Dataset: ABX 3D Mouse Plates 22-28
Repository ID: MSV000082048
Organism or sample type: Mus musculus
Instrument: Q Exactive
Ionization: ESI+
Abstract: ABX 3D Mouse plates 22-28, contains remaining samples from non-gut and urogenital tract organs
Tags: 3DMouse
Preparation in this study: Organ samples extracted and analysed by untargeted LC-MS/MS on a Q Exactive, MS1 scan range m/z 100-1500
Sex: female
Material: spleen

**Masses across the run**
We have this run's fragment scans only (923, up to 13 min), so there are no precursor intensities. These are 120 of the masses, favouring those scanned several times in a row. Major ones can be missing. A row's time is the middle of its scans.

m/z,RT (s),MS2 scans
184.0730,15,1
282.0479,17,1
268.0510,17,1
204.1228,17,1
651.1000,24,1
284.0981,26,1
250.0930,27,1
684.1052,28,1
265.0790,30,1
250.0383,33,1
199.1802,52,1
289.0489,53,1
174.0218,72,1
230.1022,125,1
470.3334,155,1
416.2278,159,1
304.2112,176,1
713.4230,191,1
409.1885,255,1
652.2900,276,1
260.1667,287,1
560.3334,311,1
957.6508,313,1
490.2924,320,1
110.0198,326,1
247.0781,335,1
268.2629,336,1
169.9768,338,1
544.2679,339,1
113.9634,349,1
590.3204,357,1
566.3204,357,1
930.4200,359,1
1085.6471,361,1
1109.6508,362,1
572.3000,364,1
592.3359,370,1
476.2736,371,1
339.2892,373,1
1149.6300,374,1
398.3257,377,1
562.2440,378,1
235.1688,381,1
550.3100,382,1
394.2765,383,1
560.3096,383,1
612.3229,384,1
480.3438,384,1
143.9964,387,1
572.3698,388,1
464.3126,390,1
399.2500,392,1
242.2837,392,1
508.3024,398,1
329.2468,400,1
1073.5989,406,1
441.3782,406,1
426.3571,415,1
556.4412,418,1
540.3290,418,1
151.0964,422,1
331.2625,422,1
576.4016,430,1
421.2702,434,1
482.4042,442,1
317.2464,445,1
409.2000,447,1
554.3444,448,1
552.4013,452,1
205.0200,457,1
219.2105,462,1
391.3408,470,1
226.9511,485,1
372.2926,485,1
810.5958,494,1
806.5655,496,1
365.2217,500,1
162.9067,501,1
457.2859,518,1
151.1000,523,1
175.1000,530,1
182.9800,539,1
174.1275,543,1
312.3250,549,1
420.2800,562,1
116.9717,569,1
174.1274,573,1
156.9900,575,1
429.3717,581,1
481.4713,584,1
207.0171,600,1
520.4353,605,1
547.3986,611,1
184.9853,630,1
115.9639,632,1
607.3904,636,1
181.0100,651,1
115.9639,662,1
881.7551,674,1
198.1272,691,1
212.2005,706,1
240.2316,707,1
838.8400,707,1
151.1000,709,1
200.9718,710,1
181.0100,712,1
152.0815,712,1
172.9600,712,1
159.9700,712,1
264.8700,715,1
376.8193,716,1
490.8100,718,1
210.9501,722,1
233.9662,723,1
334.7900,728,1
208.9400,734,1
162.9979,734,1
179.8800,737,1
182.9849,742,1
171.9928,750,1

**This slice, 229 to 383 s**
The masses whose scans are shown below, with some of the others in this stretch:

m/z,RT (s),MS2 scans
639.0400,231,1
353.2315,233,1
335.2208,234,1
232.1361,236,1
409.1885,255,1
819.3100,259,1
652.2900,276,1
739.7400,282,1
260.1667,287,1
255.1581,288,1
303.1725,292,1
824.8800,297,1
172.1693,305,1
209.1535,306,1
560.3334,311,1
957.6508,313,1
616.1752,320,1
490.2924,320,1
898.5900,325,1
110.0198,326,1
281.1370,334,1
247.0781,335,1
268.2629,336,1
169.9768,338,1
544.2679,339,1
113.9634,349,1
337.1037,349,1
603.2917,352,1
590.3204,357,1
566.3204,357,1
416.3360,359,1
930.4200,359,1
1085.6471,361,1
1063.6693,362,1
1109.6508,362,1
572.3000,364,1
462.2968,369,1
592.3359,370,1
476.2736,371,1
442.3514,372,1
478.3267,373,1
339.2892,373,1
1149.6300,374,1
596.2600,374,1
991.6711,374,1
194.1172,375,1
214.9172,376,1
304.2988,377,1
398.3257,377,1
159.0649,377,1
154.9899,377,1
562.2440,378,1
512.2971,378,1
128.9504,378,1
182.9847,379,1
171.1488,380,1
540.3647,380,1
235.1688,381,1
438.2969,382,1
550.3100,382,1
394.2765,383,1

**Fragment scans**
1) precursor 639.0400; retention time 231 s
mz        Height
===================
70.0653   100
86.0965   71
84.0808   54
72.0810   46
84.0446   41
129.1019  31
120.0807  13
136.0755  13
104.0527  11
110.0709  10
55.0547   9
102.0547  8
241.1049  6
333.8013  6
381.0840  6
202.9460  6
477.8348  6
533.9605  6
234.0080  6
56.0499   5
Low-mass fragments fit 136.0755 C8H10NO+, 129.1019 C6H13N2O+, 120.0807 C8H10N+, 110.0709 C5H8N3+, 102.0547 C4H8NO2+, 86.0965 C5H12N+, 84.0808 C5H10N+, 84.0446 C4H6NO+, 72.0810 C4H10N+, 70.0653 C4H8N+, 56.0499 C3H6N+, 55.0547 C4H7+. Possible markers: 86.0965 (leucine or isoleucine immonium), 84.0808 (lysine or pipecolate immonium), 84.0446 (glutamate or glutamine fragment).

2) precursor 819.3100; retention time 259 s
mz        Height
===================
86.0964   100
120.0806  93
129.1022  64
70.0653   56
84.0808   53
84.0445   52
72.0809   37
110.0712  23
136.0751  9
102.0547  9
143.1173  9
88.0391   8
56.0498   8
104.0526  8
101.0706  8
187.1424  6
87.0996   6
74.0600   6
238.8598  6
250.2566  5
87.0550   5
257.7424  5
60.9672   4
Low-mass fragments fit 129.1022 C6H13N2O+, 120.0806 C8H10N+, 110.0712 C5H8N3+, 102.0547 C4H8NO2+, 101.0706 C4H9N2O+, 88.0391 C3H6NO2+, 87.0550 C3H7N2O+, 86.0964 C5H12N+, 84.0808 C5H10N+, 84.0445 C4H6NO+, 74.0600 C3H8NO+, 72.0809 C4H10N+, 70.0653 C4H8N+, 56.0498 C3H6N+. Possible markers: 120.0806 (phenylalanine immonium), 110.0712 (histidine immonium), 86.0964 (leucine or isoleucine immonium).

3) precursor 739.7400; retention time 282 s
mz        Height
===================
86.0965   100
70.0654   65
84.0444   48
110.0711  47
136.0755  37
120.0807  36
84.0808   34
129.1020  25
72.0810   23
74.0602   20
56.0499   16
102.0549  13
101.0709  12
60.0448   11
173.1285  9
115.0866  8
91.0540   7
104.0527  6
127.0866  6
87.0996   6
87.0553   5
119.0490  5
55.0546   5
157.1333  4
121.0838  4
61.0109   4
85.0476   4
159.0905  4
Low-mass fragments fit 173.1285 C8H17N2O2+, 136.0755 C8H10NO+, 129.1020 C6H13N2O+, 127.0866 C6H11N2O+, 120.0807 C8H10N+, 115.0866 C5H11N2O+, 110.0711 C5H8N3+, 102.0549 C4H8NO2+, 101.0709 C4H9N2O+, 91.0540 C7H7+, 87.0553 C3H7N2O+, 86.0965 C5H12N+, 84.0808 C5H10N+, 84.0444 C4H6NO+, 74.0602 C3H8NO+, 72.0810 C4H10N+, 70.0654 C4H8N+, 60.0448 C2H6NO+, 56.0499 C3H6N+. Possible markers: 136.0755 (tyrosine immonium), 120.0807 (phenylalanine immonium), 110.0711 (histidine immonium).

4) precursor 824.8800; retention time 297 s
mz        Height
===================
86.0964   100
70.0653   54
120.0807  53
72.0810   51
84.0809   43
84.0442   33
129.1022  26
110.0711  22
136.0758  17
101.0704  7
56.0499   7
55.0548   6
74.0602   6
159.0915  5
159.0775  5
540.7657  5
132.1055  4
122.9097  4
Low-mass fragments fit 159.0915 C10H11N2+, 136.0758 C8H10NO+, 129.1022 C6H13N2O+, 120.0807 C8H10N+, 110.0711 C5H8N3+, 101.0704 C4H9N2O+, 86.0964 C5H12N+, 84.0809 C5H10N+, 84.0442 C4H6NO+, 74.0602 C3H8NO+, 72.0810 C4H10N+, 70.0653 C4H8N+, 56.0499 C3H6N+, 55.0548 C4H7+. Possible markers: 136.0758 (tyrosine immonium), 120.0807 (phenylalanine immonium), 110.0711 (histidine immonium).

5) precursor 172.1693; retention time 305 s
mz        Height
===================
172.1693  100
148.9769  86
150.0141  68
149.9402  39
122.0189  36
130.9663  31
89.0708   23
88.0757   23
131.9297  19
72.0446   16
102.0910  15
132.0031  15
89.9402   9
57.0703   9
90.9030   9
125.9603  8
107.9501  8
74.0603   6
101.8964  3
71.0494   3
Likely formula C10H21NO ([M+H]+, ion C10H22NO+). Some main peaks are unassigned, so the spectrum may be mixed.

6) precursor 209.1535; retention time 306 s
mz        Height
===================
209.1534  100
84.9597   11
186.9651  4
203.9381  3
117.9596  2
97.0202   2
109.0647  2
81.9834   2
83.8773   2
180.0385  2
The ion is C13H21O2+. A better scan would help confirm this.

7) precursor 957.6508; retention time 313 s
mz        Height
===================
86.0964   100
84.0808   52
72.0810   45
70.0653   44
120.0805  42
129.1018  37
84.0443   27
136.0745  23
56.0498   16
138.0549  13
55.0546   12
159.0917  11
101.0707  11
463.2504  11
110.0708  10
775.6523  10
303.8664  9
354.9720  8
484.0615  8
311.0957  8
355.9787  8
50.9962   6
Low-mass fragments fit 159.0917 C10H11N2+, 138.0549 C7H8NO2+, 129.1018 C6H13N2O+, 120.0805 C8H10N+, 110.0708 C5H8N3+, 101.0707 C4H9N2O+, 86.0964 C5H12N+, 84.0808 C5H10N+, 84.0443 C4H6NO+, 72.0810 C4H10N+, 70.0653 C4H8N+, 56.0498 C3H6N+, 55.0546 C4H7+. Possible markers: 120.0805 (phenylalanine immonium), 86.0964 (leucine or isoleucine immonium), 84.0808 (lysine or pipecolate immonium).

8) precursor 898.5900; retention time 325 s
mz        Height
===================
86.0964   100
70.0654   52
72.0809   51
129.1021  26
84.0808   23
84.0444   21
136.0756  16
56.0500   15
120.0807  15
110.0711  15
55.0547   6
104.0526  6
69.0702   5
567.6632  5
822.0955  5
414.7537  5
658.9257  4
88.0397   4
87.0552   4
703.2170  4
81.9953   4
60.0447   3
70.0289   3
Low-mass fragments fit 136.0756 C8H10NO+, 129.1021 C6H13N2O+, 120.0807 C8H10N+, 110.0711 C5H8N3+, 86.0964 C5H12N+, 84.0808 C5H10N+, 84.0444 C4H6NO+, 72.0809 C4H10N+, 70.0654 C4H8N+, 69.0702 C5H9+, 56.0500 C3H6N+, 55.0547 C4H7+. Possible markers: 136.0756 (tyrosine immonium), 86.0964 (leucine or isoleucine immonium), 84.0808 (lysine or pipecolate immonium).

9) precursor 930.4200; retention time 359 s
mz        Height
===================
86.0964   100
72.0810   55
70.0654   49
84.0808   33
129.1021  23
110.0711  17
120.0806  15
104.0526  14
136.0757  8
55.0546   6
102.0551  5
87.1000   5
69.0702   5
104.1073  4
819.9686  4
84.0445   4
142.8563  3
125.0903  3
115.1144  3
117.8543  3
Low-mass fragments fit 136.0757 C8H10NO+, 129.1021 C6H13N2O+, 120.0806 C8H10N+, 110.0711 C5H8N3+, 102.0551 C4H8NO2+, 86.0964 C5H12N+, 84.0808 C5H10N+, 72.0810 C4H10N+, 70.0654 C4H8N+, 55.0546 C4H7+. Possible markers: 110.0711 (histidine immonium), 86.0964 (leucine or isoleucine immonium), 84.0808 (lysine or pipecolate immonium).

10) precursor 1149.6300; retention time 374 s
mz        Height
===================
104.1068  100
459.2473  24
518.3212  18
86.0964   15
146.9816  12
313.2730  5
Low-mass fragments fit 104.1068 C5H14NO+, 86.0964 C5H12N+. Possible markers: 104.1068 (choline), 86.0964 (leucine or isoleucine immonium).

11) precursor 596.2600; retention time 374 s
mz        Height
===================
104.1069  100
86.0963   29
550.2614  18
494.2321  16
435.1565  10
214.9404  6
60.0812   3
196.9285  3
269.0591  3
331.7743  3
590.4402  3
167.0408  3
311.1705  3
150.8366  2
Low-mass fragments fit 104.1069 C5H14NO+, 86.0963 C5H12N+. Possible markers: 104.1069 (choline), 86.0963 (leucine or isoleucine immonium).

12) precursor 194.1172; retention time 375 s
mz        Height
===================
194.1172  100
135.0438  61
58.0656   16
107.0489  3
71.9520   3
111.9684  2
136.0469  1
[M]+ of C11H16NO2; best candidate, uncertain: (4-carboxyphenyl)methyl-trimethylazanium, C[N+](C)(C)Cc1ccc(C(=O)O)cc1. (p = 0.58).
Possible structures for C11H16NO2 [M]+ (probability): (4-carboxyphenyl)methyl-trimethylazanium, C[N+](C)(C)Cc1ccc(C(=O)O)cc1 0.58; (3-carboxyphenyl)methyl-trimethylazanium, C[N+](C)(C)Cc1cccc(C(=O)O)c1 0.06; none of these 0.36
Peak formulas, by exact mass: 194.1172 precursor; 135.0438 C8H7O2+; 107.0489 C7H7O+; 58.0656 C3H8N+

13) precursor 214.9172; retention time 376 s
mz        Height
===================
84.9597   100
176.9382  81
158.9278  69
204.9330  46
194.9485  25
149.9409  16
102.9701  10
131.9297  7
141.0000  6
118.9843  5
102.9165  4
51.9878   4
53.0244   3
Likely inorganic or metal-containing ion. (p = 0.80)

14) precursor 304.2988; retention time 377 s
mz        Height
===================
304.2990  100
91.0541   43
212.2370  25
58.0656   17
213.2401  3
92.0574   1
Likely Benzododecinium, CCCCCCCCCCCC[N+](C)(C)Cc1ccccc1 or a close isomer (C21H38N, [M]+). (p = 0.76). Class: Benzene and substituted derivatives.
Peak formulas, by exact mass: 304.2990 precursor; 212.2370 C14H30N+; 91.0541 C7H7+; 58.0656 C3H8N+

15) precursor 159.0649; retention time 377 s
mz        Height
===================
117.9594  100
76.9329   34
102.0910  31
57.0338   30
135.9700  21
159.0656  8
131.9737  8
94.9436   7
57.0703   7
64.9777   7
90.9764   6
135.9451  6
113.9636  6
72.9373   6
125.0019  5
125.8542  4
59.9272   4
Ion formula probably C7H11O4+. A better scan would help confirm this. Some main peaks are unassigned, so the spectrum may be mixed.

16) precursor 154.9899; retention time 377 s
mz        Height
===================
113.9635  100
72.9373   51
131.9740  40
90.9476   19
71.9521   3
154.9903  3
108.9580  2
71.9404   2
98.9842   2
Likely inorganic or metal-containing ion. (p = 0.80)

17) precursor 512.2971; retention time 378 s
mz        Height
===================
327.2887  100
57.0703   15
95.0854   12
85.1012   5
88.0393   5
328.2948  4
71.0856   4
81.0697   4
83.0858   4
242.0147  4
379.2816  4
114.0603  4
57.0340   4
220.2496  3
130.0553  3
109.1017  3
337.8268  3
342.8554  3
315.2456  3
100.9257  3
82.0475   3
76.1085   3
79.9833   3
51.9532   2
Ion formula probably C23H47NO9P+. A better scan would help confirm this. (p = 0.84).
Peak formulas, by exact mass: 327.2887 C20H39O3+; 95.0854 C7H11+; 88.0393 C3H6NO2+; 85.1012 C6H13+; 83.0858 C6H11+; 81.0697 C6H9+; 71.0856 C5H11+; 57.0703 C4H9+

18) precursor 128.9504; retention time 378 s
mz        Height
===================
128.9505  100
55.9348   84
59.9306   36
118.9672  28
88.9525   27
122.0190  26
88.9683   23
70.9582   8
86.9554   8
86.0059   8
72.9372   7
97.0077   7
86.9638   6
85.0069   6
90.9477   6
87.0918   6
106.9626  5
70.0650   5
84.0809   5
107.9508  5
Likely inorganic or metal-containing ion. (p = 0.80)

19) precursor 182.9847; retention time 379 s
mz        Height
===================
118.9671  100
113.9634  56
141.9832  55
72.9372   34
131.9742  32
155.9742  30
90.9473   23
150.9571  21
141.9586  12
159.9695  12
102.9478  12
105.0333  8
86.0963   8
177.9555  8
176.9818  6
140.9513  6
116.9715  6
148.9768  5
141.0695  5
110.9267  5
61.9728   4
Likely inorganic or metal-containing ion. (p = 0.80)

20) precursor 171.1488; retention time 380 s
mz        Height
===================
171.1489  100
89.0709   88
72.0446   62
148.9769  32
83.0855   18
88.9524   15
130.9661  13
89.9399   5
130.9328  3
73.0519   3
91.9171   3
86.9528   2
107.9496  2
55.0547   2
Likely formula C9H18N2O ([M+H]+, ion C9H19N2O+). (p = 0.88).
Possible structures for C9H18N2O [M+H]+ (probability): 3-Cyclohexyl-1,1-dimethylurea, CN(C)C(=O)NC1CCCCC1 0.14; none of these 0.86
Peak formulas, by exact mass: 171.1489 precursor; 89.0709 C3H9N2O+; 83.0855 C6H11+; 72.0446 C3H6NO+

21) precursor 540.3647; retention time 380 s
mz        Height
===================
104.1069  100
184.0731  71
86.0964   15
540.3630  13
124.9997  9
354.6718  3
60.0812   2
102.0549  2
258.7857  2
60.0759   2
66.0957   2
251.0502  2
Likely formula C26H54NO8P ([M+H]+, ion C26H55NO8P+). (p = 0.94). Class: Glycerophospholipids.
Peak formulas, by exact mass: 540.3630 precursor; 184.0731 C5H15NO4P+; 124.9997 C2H6O4P+; 104.1069 C5H14NO+; 86.0964 C5H12N+

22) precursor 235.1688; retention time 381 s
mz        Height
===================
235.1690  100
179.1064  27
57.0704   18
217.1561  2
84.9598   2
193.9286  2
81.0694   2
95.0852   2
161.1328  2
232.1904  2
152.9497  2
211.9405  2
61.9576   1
[M+H]+ of C15H22O2, probably 3,5-Ditert-butyl-4-hydroxybenzaldehyde, CC(C)(C)c1cc(C=O)cc(C(C)(C)C)c1O. (p = 0.85).
Possible structures for C15H22O2 [M+H]+ (probability): 3,5-Ditert-butyl-4-hydroxybenzaldehyde, CC(C)(C)c1cc(C=O)cc(C(C)(C)C)c1O 0.85; 3,5-Di-tert-butylsalicylaldehyde, CC(C)(C)c1cc(C=O)c(O)c(C(C)(C)C)c1 0.06; none of these 0.09
Peak formulas, by exact mass: 235.1690 precursor; 179.1064 C11H15O2+ (piece *c1cc(C=O)cc(C(C)(C)C)c1O); 161.1328 C12H17+; 95.0852 C7H11+; 81.0694 C6H9+; 57.0704 C4H9+ (piece *C(C)(C)C)

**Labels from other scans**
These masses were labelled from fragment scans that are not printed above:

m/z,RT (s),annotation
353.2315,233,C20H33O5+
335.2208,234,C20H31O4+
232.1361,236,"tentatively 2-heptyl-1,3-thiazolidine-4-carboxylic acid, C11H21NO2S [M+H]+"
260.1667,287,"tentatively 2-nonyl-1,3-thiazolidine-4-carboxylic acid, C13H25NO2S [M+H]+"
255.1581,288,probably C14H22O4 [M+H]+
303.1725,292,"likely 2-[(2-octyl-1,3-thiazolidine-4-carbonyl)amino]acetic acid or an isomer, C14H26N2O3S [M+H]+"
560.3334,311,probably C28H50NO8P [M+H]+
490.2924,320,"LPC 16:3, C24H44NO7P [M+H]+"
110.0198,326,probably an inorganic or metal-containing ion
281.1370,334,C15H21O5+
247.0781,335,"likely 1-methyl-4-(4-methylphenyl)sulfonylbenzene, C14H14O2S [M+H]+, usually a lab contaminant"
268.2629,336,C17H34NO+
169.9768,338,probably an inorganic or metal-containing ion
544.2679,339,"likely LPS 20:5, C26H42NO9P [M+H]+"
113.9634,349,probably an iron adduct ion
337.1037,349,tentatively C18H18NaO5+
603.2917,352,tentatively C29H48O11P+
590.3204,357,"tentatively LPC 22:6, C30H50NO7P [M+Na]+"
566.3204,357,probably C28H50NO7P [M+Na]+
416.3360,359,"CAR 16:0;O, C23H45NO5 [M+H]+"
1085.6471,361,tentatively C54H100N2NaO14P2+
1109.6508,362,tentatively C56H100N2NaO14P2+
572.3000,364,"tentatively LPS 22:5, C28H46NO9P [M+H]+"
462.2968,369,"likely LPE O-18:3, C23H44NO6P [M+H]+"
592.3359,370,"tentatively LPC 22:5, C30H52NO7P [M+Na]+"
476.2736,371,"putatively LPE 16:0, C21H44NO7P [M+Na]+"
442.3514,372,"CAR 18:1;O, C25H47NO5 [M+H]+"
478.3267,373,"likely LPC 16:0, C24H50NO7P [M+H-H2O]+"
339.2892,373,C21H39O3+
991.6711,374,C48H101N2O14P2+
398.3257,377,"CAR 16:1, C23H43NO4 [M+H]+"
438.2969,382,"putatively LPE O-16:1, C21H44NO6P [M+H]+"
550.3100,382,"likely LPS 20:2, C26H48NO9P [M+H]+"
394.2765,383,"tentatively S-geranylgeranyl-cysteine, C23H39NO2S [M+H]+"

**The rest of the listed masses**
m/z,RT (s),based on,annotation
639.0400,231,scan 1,not assigned
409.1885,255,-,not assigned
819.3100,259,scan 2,not assigned
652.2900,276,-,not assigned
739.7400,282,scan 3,not assigned
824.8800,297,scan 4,not assigned
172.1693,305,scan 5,probably C10H21NO [M+H]+ (the spectrum may be mixed)
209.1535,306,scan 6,probably C13H21O2+
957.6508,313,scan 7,not assigned
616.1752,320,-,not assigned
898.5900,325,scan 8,not assigned
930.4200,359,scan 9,not assigned
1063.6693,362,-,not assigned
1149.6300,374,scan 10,not assigned
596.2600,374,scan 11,not assigned
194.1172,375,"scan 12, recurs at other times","tentatively (4-carboxyphenyl)methyl-trimethylazanium, C11H16NO2 [M]+, usually a lab contaminant (perhaps background, or a peak's tail)"
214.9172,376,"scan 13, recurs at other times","probably an inorganic or metal-containing ion (perhaps background, or a peak's tail)"
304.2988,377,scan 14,"likely Benzododecinium or an isomer, C21H38N [M]+, usually a lab contaminant"
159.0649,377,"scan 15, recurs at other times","tentatively C7H11O4+ (the spectrum may be mixed) (perhaps background, or a peak's tail)"
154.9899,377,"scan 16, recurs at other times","probably an inorganic or metal-containing ion (perhaps background, or a peak's tail)"
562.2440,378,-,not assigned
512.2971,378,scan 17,tentatively C23H47NO9P+
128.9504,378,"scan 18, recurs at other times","probably an inorganic or metal-containing ion (perhaps background, or a peak's tail)"
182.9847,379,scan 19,probably an inorganic or metal-containing ion
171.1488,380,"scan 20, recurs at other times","probably C9H18N2O [M+H]+ (perhaps background, or a peak's tail)"
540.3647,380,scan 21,probably C26H54NO8P [M+H]+
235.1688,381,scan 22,"likely 3,5-Ditert-butyl-4-hydroxybenzaldehyde, C15H22O2 [M+H]+, usually a lab contaminant"